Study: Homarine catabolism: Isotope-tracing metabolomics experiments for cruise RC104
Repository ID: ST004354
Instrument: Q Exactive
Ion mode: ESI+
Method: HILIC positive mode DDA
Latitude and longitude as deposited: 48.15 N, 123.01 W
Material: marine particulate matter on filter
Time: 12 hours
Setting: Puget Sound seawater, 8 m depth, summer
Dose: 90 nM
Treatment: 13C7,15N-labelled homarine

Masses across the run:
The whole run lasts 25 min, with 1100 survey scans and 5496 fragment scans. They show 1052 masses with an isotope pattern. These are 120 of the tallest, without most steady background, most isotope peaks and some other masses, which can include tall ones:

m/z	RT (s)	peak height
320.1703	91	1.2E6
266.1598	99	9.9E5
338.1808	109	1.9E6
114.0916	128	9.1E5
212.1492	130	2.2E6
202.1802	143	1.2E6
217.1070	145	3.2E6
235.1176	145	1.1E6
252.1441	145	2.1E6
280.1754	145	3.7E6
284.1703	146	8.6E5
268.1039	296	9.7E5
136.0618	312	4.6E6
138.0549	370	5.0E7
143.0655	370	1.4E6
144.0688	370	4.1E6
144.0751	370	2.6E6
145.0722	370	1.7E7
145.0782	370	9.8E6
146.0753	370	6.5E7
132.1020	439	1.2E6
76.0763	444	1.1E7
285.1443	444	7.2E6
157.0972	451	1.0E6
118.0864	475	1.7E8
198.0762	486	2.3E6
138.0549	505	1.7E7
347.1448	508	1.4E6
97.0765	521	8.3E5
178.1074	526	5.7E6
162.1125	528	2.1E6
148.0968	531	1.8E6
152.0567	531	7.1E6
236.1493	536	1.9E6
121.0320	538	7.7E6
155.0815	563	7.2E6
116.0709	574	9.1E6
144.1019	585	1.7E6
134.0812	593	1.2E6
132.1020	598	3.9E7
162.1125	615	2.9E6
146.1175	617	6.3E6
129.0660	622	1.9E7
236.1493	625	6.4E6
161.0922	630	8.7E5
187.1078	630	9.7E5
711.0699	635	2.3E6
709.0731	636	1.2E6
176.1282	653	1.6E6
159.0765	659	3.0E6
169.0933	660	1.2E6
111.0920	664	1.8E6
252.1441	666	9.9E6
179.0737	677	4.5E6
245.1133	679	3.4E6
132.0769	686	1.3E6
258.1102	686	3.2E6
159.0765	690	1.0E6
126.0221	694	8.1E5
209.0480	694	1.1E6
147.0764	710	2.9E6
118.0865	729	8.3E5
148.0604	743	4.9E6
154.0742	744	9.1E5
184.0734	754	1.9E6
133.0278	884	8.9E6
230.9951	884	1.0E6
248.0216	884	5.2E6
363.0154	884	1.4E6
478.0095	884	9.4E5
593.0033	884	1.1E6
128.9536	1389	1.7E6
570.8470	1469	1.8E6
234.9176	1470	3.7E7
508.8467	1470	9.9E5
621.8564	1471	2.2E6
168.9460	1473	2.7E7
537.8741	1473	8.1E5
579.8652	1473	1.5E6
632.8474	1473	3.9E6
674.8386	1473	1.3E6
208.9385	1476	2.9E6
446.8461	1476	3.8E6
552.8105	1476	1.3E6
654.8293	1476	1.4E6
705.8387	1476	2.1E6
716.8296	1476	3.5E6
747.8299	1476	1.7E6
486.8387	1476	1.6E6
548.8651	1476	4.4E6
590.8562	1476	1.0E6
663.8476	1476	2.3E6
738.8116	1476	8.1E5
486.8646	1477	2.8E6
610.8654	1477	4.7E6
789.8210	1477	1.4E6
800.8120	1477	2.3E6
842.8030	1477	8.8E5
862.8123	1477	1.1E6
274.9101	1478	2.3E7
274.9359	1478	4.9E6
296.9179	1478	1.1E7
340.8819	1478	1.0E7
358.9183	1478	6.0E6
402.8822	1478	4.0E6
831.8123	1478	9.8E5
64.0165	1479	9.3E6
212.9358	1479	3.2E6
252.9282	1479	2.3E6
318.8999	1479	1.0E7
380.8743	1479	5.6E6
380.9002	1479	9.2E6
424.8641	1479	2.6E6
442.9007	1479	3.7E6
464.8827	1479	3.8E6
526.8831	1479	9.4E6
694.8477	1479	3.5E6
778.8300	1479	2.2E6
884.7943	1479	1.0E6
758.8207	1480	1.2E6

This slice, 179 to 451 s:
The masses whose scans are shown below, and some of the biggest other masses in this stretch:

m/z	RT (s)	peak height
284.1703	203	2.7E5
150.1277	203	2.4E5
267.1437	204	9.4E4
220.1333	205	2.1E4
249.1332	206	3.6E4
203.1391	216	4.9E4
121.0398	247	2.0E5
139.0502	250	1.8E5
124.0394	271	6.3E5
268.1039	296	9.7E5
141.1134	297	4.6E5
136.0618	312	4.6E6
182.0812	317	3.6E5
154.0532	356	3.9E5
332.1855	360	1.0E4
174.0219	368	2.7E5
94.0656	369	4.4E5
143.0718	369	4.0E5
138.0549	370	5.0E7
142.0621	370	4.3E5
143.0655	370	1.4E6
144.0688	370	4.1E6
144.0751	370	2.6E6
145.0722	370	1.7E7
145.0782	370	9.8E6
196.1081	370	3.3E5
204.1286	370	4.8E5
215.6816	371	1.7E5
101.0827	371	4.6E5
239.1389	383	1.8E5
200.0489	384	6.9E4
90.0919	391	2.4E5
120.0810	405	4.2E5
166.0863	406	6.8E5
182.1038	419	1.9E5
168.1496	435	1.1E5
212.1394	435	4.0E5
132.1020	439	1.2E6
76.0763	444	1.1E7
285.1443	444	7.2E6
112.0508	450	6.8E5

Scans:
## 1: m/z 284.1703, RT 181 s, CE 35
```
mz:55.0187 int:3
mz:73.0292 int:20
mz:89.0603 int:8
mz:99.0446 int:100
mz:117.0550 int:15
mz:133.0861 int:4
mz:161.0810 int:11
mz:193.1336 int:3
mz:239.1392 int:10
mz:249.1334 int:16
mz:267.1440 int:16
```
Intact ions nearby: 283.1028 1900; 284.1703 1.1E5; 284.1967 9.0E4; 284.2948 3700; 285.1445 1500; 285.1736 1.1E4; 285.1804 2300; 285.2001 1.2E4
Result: C11H26NO7+; most likely C11H22O7 as [M+NH4]+. No structure assigned.
Candidates for C11H22O7 [M+NH4]+, with the chance of each: 0.10 O=C(O)CCOCCOCCOCCOCCO (in silico); 0.05 O=C(CCOCCOCCOCCO)OCCO (in silico); 0.85 something else
Peak formulas, by exact mass: 73.0292 = C3H5O2+; 89.0603 = C4H9O2+ loss of C7H17NO5; 99.0446 = C5H7O2+; 117.0550 = C5H9O3+; 133.0861 = C6H13O3+ loss of C5H13NO4; 249.1334 = C11H21O6+ loss of H2O + NH3; 267.1440 = C11H23O7+ loss of NH3

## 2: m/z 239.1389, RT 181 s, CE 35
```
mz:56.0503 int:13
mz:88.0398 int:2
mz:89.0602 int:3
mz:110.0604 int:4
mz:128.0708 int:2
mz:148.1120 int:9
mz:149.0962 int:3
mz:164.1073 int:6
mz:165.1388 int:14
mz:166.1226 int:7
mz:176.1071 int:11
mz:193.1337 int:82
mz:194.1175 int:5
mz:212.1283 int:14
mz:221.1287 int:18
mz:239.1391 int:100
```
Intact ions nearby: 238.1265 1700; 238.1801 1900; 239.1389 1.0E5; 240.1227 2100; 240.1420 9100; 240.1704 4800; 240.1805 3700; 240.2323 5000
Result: The ion is C12H19N2O3+. Class: Carboxylic acids and derivatives.
Peak formulas, by exact mass: 56.0503 = C3H6N+ loss of C9H13NO3; 110.0604 = C6H8NO+ loss of C6H11NO2; 148.1120 = C10H14N+ loss of C2H5NO3; 164.1073 = C10H14NO+ loss of C2H5NO2; 165.1388 = C10H17N2+ loss of C2H2O3; 166.1226 = C10H16NO+ loss of C2H3NO2; 176.1071 = C11H14NO+ loss of CH5NO2; 193.1337 = C11H17N2O+ loss of CH2O2; 194.1175 = C11H16NO2+ loss of CH3NO; 212.1283 = C11H18NO3+ loss of HCN; 221.1287 = C12H17N2O2+ loss of H2O; 239.1391 = precursor

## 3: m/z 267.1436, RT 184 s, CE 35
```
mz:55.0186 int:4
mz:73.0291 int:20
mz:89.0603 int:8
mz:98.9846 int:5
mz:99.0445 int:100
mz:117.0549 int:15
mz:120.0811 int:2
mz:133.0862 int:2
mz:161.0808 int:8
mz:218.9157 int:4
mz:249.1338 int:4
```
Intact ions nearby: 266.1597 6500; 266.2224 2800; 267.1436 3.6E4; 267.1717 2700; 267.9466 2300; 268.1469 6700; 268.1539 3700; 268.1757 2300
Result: Comes out with scan 1, and the two masses fit one molecule, C11H22O7, as [M+NH4]+ there and [M+H]+ here. That would make the ion C11H23O7+.
Peak formulas, by exact mass: 55.0186 = C3H3O+; 73.0291 = C3H5O2+ loss of C8H18O5; 89.0603 = C4H9O2+ loss of C7H14O5; 99.0445 = C5H7O2+; 117.0549 = C5H9O3+ loss of C6H14O4; 161.0808 = C7H13O4+ loss of C4H10O3; 249.1338 = C11H21O6+ loss of H2O

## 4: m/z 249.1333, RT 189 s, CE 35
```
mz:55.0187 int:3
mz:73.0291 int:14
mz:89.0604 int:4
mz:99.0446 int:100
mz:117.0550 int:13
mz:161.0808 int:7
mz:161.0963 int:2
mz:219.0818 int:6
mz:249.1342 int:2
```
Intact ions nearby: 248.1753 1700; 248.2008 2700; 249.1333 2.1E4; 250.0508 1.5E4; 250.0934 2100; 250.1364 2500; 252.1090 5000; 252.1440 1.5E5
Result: Comes out with scan 1, and the two masses fit one molecule, C11H22O7, as [M+NH4]+ there and [M+H-H2O]+ here. So this ion is probably C11H21O6+.
Candidates for C11H20O6 [M+H]+, with the chance of each: 0.23 2-[2-[2-(2-hydroxyethoxy)ethoxy]ethoxy]ethyl prop-2-enoate, C=CC(=O)OCCOCCOCCOCCO; 0.04 O=C1CCOCCOCCOCCOCCO1 (in silico); 0.73 something else
Peak formulas, by exact mass: 73.0291 = C3H5O2+ loss of C8H16O4; 99.0446 = C5H7O2+ loss of C6H14O4; 117.0550 = C5H9O3+ loss of C6H12O3; 161.0808 = C7H13O4+ loss of C4H8O2; 249.1342 = precursor

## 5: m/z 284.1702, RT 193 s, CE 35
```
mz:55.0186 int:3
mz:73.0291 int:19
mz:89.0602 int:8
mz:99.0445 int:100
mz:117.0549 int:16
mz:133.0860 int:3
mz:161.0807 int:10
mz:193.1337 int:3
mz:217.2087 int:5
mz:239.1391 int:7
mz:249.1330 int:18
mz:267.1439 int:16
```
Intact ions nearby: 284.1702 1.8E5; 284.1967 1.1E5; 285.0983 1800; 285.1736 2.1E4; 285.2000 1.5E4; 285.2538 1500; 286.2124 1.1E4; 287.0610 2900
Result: The ion is C11H26NO7+.
Peak formulas, by exact mass: 73.0291 = C3H5O2+; 89.0602 = C4H9O2+ loss of C7H17NO5; 99.0445 = C5H7O2+; 117.0549 = C5H9O3+; 267.1439 = C11H23O7+ loss of NH3

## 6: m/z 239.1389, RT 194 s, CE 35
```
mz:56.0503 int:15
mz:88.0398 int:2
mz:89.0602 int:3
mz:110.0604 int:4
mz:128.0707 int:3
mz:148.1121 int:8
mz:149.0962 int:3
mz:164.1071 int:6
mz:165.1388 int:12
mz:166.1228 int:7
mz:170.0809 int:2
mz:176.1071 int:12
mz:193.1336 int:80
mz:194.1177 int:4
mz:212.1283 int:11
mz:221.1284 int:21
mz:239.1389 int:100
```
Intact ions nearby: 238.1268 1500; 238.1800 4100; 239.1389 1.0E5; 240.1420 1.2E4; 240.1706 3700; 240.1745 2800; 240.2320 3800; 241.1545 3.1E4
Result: The ion is C12H19N2O3+. Class: Carboxylic acids and derivatives.
Peak formulas, by exact mass: 56.0503 = C3H6N+ loss of C9H13NO3; 110.0604 = C6H8NO+ loss of C6H11NO2; 148.1121 = C10H14N+ loss of C2H5NO3; 164.1071 = C10H14NO+ loss of C2H5NO2; 165.1388 = C10H17N2+ loss of C2H2O3; 166.1228 = C10H16NO+ loss of C2H3NO2; 176.1071 = C11H14NO+ loss of CH5NO2; 193.1336 = C11H17N2O+ loss of CH2O2; 194.1177 = C11H16NO2+ loss of CH3NO; 212.1283 = C11H18NO3+ loss of HCN; 221.1284 = C12H17N2O2+ loss of H2O; 239.1389 = precursor

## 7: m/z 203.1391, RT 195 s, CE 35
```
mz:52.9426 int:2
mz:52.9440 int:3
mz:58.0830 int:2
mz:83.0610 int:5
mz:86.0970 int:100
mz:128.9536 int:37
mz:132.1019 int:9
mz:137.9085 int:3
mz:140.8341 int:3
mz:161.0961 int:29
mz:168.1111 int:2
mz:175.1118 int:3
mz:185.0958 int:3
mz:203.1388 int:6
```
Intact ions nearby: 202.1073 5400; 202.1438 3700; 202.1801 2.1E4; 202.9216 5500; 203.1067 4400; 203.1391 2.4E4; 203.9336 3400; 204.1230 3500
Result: C9H19N2O3+; most likely C9H18N2O3 as [M+H]+. No structure assigned. Class: Carboxylic acids and derivatives.
Candidates for C9H18N2O3 [M+H]+, with the chance of each: 0.11 Ala-Ile, CCC(C)C(NC(=O)C(C)N)C(=O)O; 0.06 Ala-Leu, CC(C)CC(NC(=O)C(C)N)C(=O)O; 0.83 something else
Peak formulas, by exact mass: 83.0610 = C4H7N2+ loss of C5H12O3; 86.0970 = C5H12N+ loss of C4H7NO3; 132.1019 = C6H14NO2+ loss of C3H5NO; 203.1388 = precursor

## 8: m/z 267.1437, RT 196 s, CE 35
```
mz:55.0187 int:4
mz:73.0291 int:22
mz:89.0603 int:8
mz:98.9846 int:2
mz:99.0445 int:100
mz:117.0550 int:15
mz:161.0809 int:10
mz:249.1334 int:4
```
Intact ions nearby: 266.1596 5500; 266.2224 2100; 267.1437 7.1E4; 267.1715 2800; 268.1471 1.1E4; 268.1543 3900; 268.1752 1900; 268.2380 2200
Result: This mass peaks at the same time as that of scan 1, and together they fit one molecule, C11H22O7, as [M+NH4]+ there and [M+H]+ here. So this ion is probably C11H23O7+.
Peak formulas, by exact mass: 55.0187 = C3H3O+; 73.0291 = C3H5O2+ loss of C8H18O5; 89.0603 = C4H9O2+ loss of C7H14O5; 99.0445 = C5H7O2+; 117.0550 = C5H9O3+ loss of C6H14O4; 161.0809 = C7H13O4+ loss of C4H10O3

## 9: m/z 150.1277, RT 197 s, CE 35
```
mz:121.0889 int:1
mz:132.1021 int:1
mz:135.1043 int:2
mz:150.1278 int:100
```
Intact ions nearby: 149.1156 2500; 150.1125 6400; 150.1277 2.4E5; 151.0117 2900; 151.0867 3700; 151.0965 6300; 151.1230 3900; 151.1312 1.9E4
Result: The ion is C10H16N+.
Peak formulas, by exact mass: 121.0889 = C8H11N+•; 135.1043 = C9H13N+•; 150.1278 = precursor

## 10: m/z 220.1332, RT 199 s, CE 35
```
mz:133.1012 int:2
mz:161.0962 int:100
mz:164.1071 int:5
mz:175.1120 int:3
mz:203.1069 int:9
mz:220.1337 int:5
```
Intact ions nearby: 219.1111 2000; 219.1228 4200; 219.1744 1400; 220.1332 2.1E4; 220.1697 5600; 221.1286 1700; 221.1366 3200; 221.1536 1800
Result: The ion is C13H18NO2+.
Peak formulas, by exact mass: 161.0962 = C11H13O+ loss of C2H5NO; 164.1071 = C10H14NO+ loss of C3H4O; 203.1069 = C13H15O2+ loss of NH3; 220.1337 = precursor

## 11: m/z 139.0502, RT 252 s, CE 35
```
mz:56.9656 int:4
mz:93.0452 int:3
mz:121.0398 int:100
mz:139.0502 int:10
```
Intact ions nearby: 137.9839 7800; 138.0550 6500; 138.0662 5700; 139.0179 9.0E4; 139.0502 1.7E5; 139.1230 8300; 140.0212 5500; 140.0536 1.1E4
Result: C6H7N2O2+; most likely C6H6N2O2 as [M+H]+. No structure assigned.
Candidates for C6H6N2O2 [M+H]+, with the chance of each: 0.49 Urocanic acid, O=C(O)C=Cc1cnc[nH]1; 0.08 2-aminonicotinic acid, Nc1ncccc1C(=O)O; 0.43 something else
Peak formulas, by exact mass: 121.0398 = C6H5N2O+ loss of H2O; 139.0502 = precursor

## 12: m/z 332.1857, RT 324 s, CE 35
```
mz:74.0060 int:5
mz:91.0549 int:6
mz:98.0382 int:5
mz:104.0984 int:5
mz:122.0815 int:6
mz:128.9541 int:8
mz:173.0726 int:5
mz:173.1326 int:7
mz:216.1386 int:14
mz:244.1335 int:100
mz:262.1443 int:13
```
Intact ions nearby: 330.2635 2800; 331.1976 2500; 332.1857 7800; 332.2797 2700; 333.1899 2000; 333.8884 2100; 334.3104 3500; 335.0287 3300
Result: Tentative composition C19H26NO4+.
Peak formulas, by exact mass: 91.0549 = C7H7+; 122.0815 = C4H12NO3+; 173.1326 = C13H17+ loss of C6H9NO4; 216.1386 = C14H18NO+ loss of C5H8O3; 244.1335 = C15H18NO2+ loss of C4H8O2; 262.1443 = C15H20NO3+ loss of C4H6O

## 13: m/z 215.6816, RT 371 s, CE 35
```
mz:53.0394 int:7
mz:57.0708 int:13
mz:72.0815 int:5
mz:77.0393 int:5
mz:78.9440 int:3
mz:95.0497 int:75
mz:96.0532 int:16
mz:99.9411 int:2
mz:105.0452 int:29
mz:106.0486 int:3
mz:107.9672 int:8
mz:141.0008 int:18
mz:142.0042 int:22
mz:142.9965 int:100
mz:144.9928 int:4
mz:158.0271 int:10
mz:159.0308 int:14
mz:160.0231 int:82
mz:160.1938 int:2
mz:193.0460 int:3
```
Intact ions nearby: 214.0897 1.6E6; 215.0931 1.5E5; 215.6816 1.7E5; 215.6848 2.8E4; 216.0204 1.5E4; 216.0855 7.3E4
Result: No confident match or formula.

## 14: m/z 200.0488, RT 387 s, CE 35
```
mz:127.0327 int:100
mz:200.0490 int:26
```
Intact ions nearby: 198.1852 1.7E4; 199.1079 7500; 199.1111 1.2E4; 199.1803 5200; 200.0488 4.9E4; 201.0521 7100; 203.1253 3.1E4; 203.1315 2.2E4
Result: C7H10N3O2S+; most likely C7H9N3O2S as [M+H]+. No structure assigned.
Candidates for C7H9N3O2S [M+H]+, with the chance of each: 0.39 Nc1nc2c(s1)CNC(C(=O)O)C2; 0.61 something else
Peak formulas, by exact mass: 127.0327 = C5H7N2S+ loss of C2H3NO2; 200.0490 = precursor

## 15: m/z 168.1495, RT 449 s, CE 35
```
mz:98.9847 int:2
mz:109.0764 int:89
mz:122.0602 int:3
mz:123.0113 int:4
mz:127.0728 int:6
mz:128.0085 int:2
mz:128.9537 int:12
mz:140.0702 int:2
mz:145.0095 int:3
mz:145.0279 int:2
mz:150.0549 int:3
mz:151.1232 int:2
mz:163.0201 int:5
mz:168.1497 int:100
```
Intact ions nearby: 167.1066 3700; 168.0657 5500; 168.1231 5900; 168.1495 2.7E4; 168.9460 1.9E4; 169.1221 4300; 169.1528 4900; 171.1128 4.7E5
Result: C9H18N3+; most likely C9H17N3 as [M+H]+. No structure assigned.
Candidates for C9H17N3 [M+H]+, with the chance of each: 0.07 N-[2-(1H-imidazol-5-yl)ethyl]-N-methylpropan-2-amine, CC(C)N(C)CCc1cnc[nH]1; 0.06 N-[2-(1H-imidazol-5-yl)ethyl]-N-methylpropan-1-amine, CCCN(C)CCc1cnc[nH]1; 0.87 something else
Peak formulas, by exact mass: 109.0764 = C6H9N2+ loss of C3H9N; 168.1497 = precursor

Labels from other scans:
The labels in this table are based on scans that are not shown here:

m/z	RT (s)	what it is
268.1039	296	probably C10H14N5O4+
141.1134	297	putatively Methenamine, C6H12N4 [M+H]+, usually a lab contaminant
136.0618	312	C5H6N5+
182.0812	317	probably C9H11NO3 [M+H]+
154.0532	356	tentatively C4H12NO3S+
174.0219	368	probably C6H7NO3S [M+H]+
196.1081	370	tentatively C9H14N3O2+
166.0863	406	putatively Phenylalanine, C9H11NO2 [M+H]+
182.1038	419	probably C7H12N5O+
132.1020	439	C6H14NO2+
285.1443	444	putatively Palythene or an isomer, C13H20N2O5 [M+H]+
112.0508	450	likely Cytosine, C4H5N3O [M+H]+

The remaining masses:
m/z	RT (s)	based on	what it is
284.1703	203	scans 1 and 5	probably C11H22O7 [M+NH4]+
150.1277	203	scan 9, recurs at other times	C10H16N+ (perhaps background, or a peak's tail)
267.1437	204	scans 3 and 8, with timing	probably [M+H]+ of the molecule that gives 284.1703 (C11H22O7)
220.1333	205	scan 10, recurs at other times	C13H18NO2+ (perhaps background, or a peak's tail)
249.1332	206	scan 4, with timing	probably [M+H-H2O]+ of the molecule that gives 284.1703 (C11H22O7)
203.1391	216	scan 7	probably C9H18N2O3 [M+H]+
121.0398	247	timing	probably [M+H-H2O]+ of the molecule that gives 139.0502 (C6H6N2O2)
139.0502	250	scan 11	probably C6H6N2O2 [M+H]+
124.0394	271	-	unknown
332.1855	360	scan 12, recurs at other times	tentatively C19H26NO4+ (perhaps background, or a peak's tail)
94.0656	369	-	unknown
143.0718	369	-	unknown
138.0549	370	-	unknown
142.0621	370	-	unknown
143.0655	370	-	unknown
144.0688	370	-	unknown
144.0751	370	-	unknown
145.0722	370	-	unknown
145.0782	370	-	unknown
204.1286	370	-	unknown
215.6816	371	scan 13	unknown
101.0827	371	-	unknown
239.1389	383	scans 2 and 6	C12H19N2O3+
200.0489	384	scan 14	probably C7H9N3O2S [M+H]+
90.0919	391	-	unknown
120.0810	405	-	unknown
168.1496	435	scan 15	probably C9H17N3 [M+H]+
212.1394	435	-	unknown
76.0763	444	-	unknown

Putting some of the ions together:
- At 203 s, 3 masses probably come from one molecule, C11H22O7: 284.1703 [M+NH4]+, 267.1437 [M+H]+ and 249.1332 [M+H-H2O]+.
- At 250 s, 2 masses probably come from one molecule, C6H6N2O2: 139.0502 [M+H]+ and 121.0398 [M+H-H2O]+.